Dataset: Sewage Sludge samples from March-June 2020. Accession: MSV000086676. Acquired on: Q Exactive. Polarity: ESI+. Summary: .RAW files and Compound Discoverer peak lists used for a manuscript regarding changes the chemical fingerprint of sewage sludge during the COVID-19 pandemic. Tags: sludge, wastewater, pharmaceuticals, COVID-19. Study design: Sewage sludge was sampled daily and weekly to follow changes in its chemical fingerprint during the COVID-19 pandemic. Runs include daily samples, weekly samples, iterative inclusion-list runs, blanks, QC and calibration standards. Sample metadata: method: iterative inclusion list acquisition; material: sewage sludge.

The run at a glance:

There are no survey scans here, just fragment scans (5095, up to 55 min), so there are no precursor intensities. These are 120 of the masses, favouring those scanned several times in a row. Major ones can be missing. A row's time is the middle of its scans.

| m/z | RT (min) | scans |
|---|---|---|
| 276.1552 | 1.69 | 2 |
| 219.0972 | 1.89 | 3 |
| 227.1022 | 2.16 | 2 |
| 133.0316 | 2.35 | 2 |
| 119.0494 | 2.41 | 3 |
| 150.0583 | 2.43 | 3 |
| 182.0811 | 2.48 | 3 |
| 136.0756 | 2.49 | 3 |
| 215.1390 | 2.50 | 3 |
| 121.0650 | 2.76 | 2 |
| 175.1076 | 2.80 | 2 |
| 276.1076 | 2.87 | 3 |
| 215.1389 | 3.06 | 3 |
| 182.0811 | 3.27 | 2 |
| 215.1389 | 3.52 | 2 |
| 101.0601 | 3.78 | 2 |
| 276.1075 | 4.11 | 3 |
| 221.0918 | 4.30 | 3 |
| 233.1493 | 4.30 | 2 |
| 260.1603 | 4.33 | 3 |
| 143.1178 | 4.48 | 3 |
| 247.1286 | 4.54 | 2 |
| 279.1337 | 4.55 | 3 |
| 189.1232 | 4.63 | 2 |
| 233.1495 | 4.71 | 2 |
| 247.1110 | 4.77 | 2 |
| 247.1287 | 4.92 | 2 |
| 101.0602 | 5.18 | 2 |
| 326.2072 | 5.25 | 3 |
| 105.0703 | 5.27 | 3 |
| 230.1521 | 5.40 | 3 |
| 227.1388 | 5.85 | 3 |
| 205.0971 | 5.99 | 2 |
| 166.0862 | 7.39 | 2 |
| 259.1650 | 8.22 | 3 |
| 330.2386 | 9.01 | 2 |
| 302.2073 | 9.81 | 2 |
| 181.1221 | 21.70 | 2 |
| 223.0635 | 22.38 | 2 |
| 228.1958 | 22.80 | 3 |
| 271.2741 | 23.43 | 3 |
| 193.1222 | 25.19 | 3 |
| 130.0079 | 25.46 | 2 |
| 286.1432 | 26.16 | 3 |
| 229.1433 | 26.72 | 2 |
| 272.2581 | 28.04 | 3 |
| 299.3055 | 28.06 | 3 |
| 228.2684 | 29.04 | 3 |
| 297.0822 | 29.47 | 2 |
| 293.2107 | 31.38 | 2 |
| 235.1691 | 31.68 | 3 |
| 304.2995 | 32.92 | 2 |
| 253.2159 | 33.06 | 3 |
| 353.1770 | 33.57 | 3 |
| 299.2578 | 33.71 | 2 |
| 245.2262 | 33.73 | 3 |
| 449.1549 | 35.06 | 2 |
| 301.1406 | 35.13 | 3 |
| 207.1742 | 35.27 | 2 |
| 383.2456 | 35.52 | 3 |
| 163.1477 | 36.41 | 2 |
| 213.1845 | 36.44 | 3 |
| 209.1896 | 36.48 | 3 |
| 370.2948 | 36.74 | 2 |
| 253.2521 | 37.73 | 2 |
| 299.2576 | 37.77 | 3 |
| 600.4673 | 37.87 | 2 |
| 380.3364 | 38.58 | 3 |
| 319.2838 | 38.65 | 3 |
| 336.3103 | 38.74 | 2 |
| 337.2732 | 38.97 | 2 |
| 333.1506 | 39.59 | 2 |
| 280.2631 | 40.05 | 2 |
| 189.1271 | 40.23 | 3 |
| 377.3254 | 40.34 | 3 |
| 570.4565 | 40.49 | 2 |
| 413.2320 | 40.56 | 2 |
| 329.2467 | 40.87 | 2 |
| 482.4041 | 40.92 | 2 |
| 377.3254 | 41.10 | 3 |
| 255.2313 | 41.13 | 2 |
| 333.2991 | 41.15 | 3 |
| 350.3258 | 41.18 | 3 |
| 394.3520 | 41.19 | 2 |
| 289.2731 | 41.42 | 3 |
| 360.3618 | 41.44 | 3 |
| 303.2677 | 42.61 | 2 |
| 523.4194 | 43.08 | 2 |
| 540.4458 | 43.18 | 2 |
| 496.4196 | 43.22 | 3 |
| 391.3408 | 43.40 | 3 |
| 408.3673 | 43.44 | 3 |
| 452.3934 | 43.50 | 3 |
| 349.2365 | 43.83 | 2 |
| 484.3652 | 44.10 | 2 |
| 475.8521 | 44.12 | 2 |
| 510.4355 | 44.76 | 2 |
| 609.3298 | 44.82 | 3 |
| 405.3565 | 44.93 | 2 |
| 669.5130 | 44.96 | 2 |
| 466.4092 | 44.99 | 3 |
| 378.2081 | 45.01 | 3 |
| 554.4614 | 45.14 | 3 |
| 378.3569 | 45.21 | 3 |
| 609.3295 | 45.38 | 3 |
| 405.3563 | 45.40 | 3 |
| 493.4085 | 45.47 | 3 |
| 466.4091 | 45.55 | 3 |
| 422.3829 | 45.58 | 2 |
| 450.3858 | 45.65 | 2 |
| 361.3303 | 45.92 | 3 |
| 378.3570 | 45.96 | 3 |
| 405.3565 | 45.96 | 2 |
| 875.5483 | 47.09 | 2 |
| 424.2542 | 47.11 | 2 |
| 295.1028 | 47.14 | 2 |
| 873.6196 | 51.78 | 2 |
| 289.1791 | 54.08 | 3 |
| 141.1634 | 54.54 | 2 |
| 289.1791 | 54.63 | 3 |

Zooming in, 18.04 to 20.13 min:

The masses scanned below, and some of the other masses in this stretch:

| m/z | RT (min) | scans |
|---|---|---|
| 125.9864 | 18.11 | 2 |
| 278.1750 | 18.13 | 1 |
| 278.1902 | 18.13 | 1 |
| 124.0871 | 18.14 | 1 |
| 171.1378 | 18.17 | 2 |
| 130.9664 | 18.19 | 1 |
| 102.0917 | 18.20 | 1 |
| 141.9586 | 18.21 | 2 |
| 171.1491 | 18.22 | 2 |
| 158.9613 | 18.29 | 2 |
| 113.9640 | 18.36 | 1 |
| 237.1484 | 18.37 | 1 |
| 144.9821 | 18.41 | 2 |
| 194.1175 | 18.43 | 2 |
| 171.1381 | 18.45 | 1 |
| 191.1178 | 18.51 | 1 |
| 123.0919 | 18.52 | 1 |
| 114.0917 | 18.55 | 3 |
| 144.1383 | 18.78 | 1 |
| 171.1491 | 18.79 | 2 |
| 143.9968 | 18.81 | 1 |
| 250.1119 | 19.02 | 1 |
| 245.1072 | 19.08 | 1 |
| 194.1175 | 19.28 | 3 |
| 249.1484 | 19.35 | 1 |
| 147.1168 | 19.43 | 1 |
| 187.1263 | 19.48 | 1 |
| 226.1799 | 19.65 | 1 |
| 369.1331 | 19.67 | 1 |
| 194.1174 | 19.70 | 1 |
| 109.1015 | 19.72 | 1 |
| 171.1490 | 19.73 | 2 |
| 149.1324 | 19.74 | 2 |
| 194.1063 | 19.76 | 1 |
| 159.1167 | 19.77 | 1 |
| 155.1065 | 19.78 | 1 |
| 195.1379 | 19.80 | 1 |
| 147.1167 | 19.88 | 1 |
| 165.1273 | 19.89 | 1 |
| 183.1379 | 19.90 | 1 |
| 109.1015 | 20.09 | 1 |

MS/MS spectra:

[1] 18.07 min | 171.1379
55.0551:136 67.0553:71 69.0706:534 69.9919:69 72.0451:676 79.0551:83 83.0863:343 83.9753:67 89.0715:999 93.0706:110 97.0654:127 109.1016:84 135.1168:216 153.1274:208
Ion C10H19O2+, likely [M+H]+ of C10H18O2; structure open.

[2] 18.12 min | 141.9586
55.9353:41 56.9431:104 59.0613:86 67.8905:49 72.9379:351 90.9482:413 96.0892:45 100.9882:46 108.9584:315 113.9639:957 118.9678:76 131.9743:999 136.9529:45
Reads as inorganic or metal-containing ion. Confidence 0.80.

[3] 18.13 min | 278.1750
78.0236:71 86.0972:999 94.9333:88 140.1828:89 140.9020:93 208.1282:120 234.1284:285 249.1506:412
[M+H]+ of C16H23NO3, probably O=C(CCCCc1ccc(O)c(O)c1)N1CCCCC1. Confidence 0.75. Likely class: Piperidines. This scan alone may not settle the call.
Peaks:
  86.0972: C5H12N+
Possible structures for C16H23NO3 [M+H]+ (probability):
  O=C(CCCCc1ccc(O)c(O)c1)N1CCCCC1 0.75
  something else 0.25

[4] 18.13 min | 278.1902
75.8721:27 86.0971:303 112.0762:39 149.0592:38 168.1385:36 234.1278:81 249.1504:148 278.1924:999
Composition C20H24N+; not identified further. This scan alone may not settle the call. Confidence 0.98.
Peaks:
  278.1924: precursor
  234.1278: C17H16N+ (C3H8 lost)
  86.0971: C5H12N+

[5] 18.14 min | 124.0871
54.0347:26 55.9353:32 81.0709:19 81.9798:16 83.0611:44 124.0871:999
Ion formula probably C6H10N3+. Confidence 0.62.
Peaks:
  124.0871: precursor
  83.0611: C4H7N2+ (C2H3N lost)
  54.0347: C3H4N+ (C3H6N2 lost)

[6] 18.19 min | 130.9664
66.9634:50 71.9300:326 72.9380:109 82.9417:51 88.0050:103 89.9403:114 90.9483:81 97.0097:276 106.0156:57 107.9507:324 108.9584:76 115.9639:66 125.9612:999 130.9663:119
Reads as inorganic or metal-containing ion. Confidence 0.80.

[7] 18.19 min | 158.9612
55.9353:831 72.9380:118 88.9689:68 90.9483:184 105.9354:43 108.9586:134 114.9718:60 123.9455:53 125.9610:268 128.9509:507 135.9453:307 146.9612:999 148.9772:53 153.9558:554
Reads as inorganic or metal-containing ion. Confidence 0.80.

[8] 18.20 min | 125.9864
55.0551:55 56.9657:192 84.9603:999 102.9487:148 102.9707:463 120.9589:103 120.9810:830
Reads as inorganic or metal-containing ion. Confidence 0.80.

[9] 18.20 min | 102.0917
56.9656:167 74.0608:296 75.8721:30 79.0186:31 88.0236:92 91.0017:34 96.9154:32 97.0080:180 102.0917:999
Composition C5H12NO+; not identified further.

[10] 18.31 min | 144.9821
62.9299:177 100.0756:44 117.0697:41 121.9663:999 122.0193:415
Reads as inorganic or metal-containing ion. Confidence 0.80.

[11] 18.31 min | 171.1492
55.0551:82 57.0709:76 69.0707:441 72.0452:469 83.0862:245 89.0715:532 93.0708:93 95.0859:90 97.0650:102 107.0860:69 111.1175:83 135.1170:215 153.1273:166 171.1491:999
Tentatively 3-Cyclohexyl-1,1-dimethylurea, CN(C)C(=O)NC1CCCCC1 (C9H18N2O, [M+H]+). Confidence 0.57.
Peaks:
  171.1491: precursor
  111.1175: C8H15+ (CH4N2O lost)
  107.0860: C8H11+
  97.0650: C6H9O+ (C3H10N2 lost)
  95.0859: C7H11+ (C2H8N2O lost)
  93.0708: C7H9+
  89.0715: C3H9N2O+ (C6H10 lost)
  83.0862: C6H11+ (C3H8N2O lost)
  72.0452: C3H6NO+ (C6H13N lost)
  69.0707: C5H9+
  57.0709: C4H9+
  55.0551: C4H7+
Possible structures for C9H18N2O [M+H]+ (probability):
  3-Cyclohexyl-1,1-dimethylurea, CN(C)C(=O)NC1CCCCC1 0.57
  something else 0.43

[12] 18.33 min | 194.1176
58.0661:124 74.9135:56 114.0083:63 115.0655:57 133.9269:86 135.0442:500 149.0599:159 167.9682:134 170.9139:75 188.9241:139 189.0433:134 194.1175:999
Ion C11H16NO2+, likely [M+H]+ of C11H15NO2; structure open. This scan alone may not settle the call. Confidence 0.85.
Peaks:
  194.1175: precursor
  149.0599: C9H9O2+ (C2H7N lost)
  135.0442: C8H7O2+ (C3H9N lost)
  58.0661: C3H8N+
Possible structures for C11H15NO2 [M+H]+ (probability):
  1,3-Benzodioxolylbutanamine, CCC(N)Cc1ccc2c(c1)OCO2 0.07
  CNC(C)Cc1cccc(C(=O)O)c1 (in silico) 0.05
  something else 0.88

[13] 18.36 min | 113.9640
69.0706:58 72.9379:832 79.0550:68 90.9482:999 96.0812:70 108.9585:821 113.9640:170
Probably not a sample metabolite as such: iron adduct ion, FeC2H4NO+. Confidence 0.97.

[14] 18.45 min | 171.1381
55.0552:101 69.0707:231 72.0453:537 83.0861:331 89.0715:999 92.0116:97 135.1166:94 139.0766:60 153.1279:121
Ion C10H19O2+, likely [M+H]+ of C10H18O2; structure open.

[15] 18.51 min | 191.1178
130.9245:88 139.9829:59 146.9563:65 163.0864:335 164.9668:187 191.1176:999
Ion formula probably C11H15N2O+. This scan alone may not settle the call.

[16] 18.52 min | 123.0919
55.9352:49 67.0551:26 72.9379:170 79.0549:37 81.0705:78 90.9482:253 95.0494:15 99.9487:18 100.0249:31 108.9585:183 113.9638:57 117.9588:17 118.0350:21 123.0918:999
Ion formula probably C7H11N2+. This spectrum alone may not be enough to confirm it.

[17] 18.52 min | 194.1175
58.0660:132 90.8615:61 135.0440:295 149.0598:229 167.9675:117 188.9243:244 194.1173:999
Composition C11H16NO2+; not identified further. Confidence 0.99.
Peaks:
  194.1173: precursor
  149.0598: C9H9O2+ (C2H7N lost)
  135.0440: C8H7O2+ (C3H9N lost)
  58.0660: C3H8N+
Possible structures for C11H15NO2 [M+H]+ (probability):
  3,4-Methylenedioxy-N-methylamphetamine (MDMA), CNC(C)Cc1ccc2c(c1)OCO2 0.42
  1,3-Benzodioxolylbutanamine, CCC(N)Cc1ccc2c(c1)OCO2 0.07
  Lobivine, CN(C)CCc1ccc2c(c1)OCO2 0.06
  3,4-Methylenedioxyphentermine, CC(C)(N)Cc1ccc2c(c1)OCO2 0.04
  something else 0.41

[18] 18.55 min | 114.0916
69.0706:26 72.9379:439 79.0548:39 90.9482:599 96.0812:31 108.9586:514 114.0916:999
Ion formula probably C6H12NO+. Much of the strong signal is not assigned to this ion.

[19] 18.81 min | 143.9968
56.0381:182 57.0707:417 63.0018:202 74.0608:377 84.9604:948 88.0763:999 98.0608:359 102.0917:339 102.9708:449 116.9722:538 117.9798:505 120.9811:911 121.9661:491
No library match. No confident formula.

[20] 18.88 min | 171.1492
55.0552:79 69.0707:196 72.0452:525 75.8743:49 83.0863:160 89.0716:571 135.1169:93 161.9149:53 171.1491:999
Ion C9H19N2O+, likely [M+H]+ of C9H18N2O; structure open. Confidence 0.91.
Peaks:
  171.1491: precursor
  89.0716: C3H9N2O+ (C6H10 lost)
  83.0863: C6H11+ (C3H8N2O lost)
  72.0452: C3H6NO+ (C6H13N lost)
  69.0707: C5H9+
  55.0552: C4H7+
Possible structures for C9H18N2O [M+H]+ (probability):
  3-Cyclohexyl-1,1-dimethylurea, CN(C)C(=O)NC1CCCCC1 0.49
  something else 0.51

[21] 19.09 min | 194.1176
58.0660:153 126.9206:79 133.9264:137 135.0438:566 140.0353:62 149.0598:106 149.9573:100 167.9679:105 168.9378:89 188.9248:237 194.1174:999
Composition C11H16NO2+; not identified further. Confidence 0.99.
Peaks:
  194.1174: precursor
  149.0598: C9H9O2+ (C2H7N lost)
  135.0438: C8H7O2+ (C3H9N lost)
  58.0660: C3H8N+
Possible structures for C11H15NO2 [M+H]+ (probability):
  3,4-Methylenedioxy-N-methylamphetamine (MDMA), CNC(C)Cc1ccc2c(c1)OCO2 0.41
  1,3-Benzodioxolylbutanamine, CCC(N)Cc1ccc2c(c1)OCO2 0.07
  Lobivine, CN(C)CCc1ccc2c(c1)OCO2 0.06
  3,4-Methylenedioxyphentermine, CC(C)(N)Cc1ccc2c(c1)OCO2 0.04
  something else 0.42

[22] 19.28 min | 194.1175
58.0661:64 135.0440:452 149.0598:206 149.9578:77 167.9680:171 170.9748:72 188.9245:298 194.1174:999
Composition C11H16NO2+; not identified further. Confidence 0.99.
Peaks:
  194.1174: precursor
  149.0598: C9H9O2+ (C2H7N lost)
  135.0440: C8H7O2+ (C3H9N lost)
  58.0661: C3H8N+
Possible structures for C11H15NO2 [M+H]+ (probability):
  3,4-Methylenedioxy-N-methylamphetamine (MDMA), CNC(C)Cc1ccc2c(c1)OCO2 0.42
  1,3-Benzodioxolylbutanamine, CCC(N)Cc1ccc2c(c1)OCO2 0.07
  Lobivine, CN(C)CCc1ccc2c(c1)OCO2 0.06
  3,4-Methylenedioxyphentermine, CC(C)(N)Cc1ccc2c(c1)OCO2 0.04
  something else 0.41

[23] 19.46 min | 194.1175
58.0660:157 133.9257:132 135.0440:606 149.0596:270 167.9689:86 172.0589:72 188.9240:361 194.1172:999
Composition C11H16NO2+; not identified further. Confidence 0.99.
Peaks:
  194.1172: precursor
  149.0596: C9H9O2+ (C2H7N lost)
  135.0440: C8H7O2+ (C3H9N lost)
  58.0660: C3H8N+
Possible structures for C11H15NO2 [M+H]+ (probability):
  3,4-Methylenedioxy-N-methylamphetamine (MDMA), CNC(C)Cc1ccc2c(c1)OCO2 0.42
  1,3-Benzodioxolylbutanamine, CCC(N)Cc1ccc2c(c1)OCO2 0.07
  Lobivine, CN(C)CCc1ccc2c(c1)OCO2 0.06
  3,4-Methylenedioxyphentermine, CC(C)(N)Cc1ccc2c(c1)OCO2 0.04
  something else 0.41

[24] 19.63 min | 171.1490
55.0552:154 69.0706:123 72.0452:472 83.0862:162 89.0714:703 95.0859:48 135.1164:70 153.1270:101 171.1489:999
Ion C9H19N2O+, likely [M+H]+ of C9H18N2O; structure open. Confidence 0.91.
Peaks:
  171.1489: precursor
  95.0859: C7H11+ (C2H8N2O lost)
  89.0714: C3H9N2O+ (C6H10 lost)
  83.0862: C6H11+ (C3H8N2O lost)
  72.0452: C3H6NO+ (C6H13N lost)
  69.0706: C5H9+
  55.0552: C4H7+
Possible structures for C9H18N2O [M+H]+ (probability):
  3-Cyclohexyl-1,1-dimethylurea, CN(C)C(=O)NC1CCCCC1 0.49
  something else 0.51

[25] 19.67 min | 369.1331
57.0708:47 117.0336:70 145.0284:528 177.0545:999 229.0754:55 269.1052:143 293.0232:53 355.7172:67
Composition C21H21O6+; not identified further. Confidence 0.99.
Peaks:
  177.0545: C10H9O3+
  145.0284: C9H5O2+
  117.0336: C8H5O+
  57.0708: C4H9+

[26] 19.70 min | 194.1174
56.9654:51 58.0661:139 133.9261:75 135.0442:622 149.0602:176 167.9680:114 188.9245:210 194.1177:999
Composition C11H16NO2+; not identified further. Confidence 0.99.
Peaks:
  194.1177: precursor
  149.0602: C9H9O2+ (C2H7N lost)
  135.0442: C8H7O2+ (C3H9N lost)
  58.0661: C3H8N+
Possible structures for C11H15NO2 [M+H]+ (probability):
  3,4-Methylenedioxy-N-methylamphetamine (MDMA), CNC(C)Cc1ccc2c(c1)OCO2 0.42
  1,3-Benzodioxolylbutanamine, CCC(N)Cc1ccc2c(c1)OCO2 0.07
  Lobivine, CN(C)CCc1ccc2c(c1)OCO2 0.06
  3,4-Methylenedioxyphentermine, CC(C)(N)Cc1ccc2c(c1)OCO2 0.04
  something else 0.41

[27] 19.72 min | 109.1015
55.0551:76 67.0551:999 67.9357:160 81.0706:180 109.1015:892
Composition C8H13+; not identified further. Confidence 1.00.
Peaks:
  109.1015: precursor
  81.0706: C6H9+ (C2H4 lost)
  67.0551: C5H7+ (C3H6 lost)
  55.0551: C4H7+ (C4H6 lost)

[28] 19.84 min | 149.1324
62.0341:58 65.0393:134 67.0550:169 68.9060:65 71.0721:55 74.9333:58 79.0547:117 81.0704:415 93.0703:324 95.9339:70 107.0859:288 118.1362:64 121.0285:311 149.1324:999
Composition C11H17+; not identified further. Confidence 1.00.
Peaks:
  149.1324: precursor
  107.0859: C8H11+ (C3H6 lost)
  93.0703: C7H9+ (C4H8 lost)
  81.0704: C6H9+ (C5H8 lost)
  79.0547: C6H7+ (C5H10 lost)
  67.0550: C5H7+ (C6H10 lost)
  65.0393: C5H5+ (C6H12 lost)

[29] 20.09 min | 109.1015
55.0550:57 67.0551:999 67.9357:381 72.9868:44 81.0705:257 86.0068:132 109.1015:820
Composition C8H13+; not identified further. Confidence 1.00.
Peaks:
  109.1015: precursor
  81.0705: C6H9+ (C2H4 lost)
  67.0551: C5H7+ (C3H6 lost)
  55.0550: C4H7+ (C4H6 lost)

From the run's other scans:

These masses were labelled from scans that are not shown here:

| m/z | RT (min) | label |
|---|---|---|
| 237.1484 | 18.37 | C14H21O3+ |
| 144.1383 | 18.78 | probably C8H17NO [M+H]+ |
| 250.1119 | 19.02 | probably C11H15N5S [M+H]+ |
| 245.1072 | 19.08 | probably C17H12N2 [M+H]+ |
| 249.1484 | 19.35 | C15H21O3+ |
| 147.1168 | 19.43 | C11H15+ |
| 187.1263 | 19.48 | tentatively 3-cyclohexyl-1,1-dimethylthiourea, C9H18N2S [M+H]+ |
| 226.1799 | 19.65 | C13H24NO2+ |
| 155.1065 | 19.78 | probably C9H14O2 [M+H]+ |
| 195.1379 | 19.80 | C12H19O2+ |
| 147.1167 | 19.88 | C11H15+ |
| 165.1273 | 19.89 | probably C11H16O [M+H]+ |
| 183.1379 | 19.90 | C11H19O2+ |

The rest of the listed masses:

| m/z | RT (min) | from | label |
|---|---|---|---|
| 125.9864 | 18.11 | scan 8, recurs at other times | probably an inorganic or metal-containing ion (perhaps background, or a peak's tail) |
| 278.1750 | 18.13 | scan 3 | likely O=C(CCCCc1ccc(O)c(O)c1)N1CCCCC1, C16H23NO3 [M+H]+ |
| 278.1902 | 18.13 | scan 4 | probably C20H24N+ |
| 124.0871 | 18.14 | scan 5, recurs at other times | tentatively C6H10N3+ (perhaps background, or a peak's tail) |
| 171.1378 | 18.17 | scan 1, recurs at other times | probably C10H18O2 [M+H]+ (perhaps background, or a peak's tail) |
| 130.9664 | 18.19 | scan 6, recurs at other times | probably an inorganic or metal-containing ion (perhaps background, or a peak's tail) |
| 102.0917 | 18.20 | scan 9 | probably C5H12NO+ |
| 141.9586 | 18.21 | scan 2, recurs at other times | probably an inorganic or metal-containing ion (perhaps background, or a peak's tail) |
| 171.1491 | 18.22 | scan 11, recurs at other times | tentatively 3-Cyclohexyl-1,1-dimethylurea, C9H18N2O [M+H]+ (perhaps background, or a peak's tail) |
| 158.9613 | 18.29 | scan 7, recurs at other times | probably an inorganic or metal-containing ion (perhaps background, or a peak's tail) |
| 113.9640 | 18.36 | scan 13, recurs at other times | probably an iron adduct ion (perhaps background, or a peak's tail) |
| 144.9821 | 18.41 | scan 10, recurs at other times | probably an inorganic or metal-containing ion (perhaps background, or a peak's tail) |
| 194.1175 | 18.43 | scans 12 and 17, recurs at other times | probably C11H15NO2 [M+H]+ (perhaps background, or a peak's tail) |
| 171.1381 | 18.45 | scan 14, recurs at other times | probably C10H18O2 [M+H]+ (perhaps background, or a peak's tail) |
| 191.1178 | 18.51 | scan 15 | tentatively C11H15N2O+ |
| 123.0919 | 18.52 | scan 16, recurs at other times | tentatively C7H11N2+ (perhaps background, or a peak's tail) |
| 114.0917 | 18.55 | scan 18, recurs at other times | tentatively C6H12NO+ (the spectrum may be mixed) (perhaps background, or a peak's tail) |
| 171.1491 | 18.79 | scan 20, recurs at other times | probably C9H18N2O [M+H]+ (perhaps background, or a peak's tail) |
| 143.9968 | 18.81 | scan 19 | no label |
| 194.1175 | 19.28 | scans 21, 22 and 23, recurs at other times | C11H16NO2+ (perhaps background, or a peak's tail) |
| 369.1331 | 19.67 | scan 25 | C21H21O6+ |
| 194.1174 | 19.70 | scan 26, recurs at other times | C11H16NO2+ (perhaps background, or a peak's tail) |
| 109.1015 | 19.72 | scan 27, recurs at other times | C8H13+ (perhaps background, or a peak's tail) |
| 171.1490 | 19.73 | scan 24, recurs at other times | probably C9H18N2O [M+H]+ (perhaps background, or a peak's tail) |
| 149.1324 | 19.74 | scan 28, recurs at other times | C11H17+ (perhaps background, or a peak's tail) |
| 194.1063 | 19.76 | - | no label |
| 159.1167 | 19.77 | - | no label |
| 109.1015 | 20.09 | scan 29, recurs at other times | C8H13+ (perhaps background, or a peak's tail) |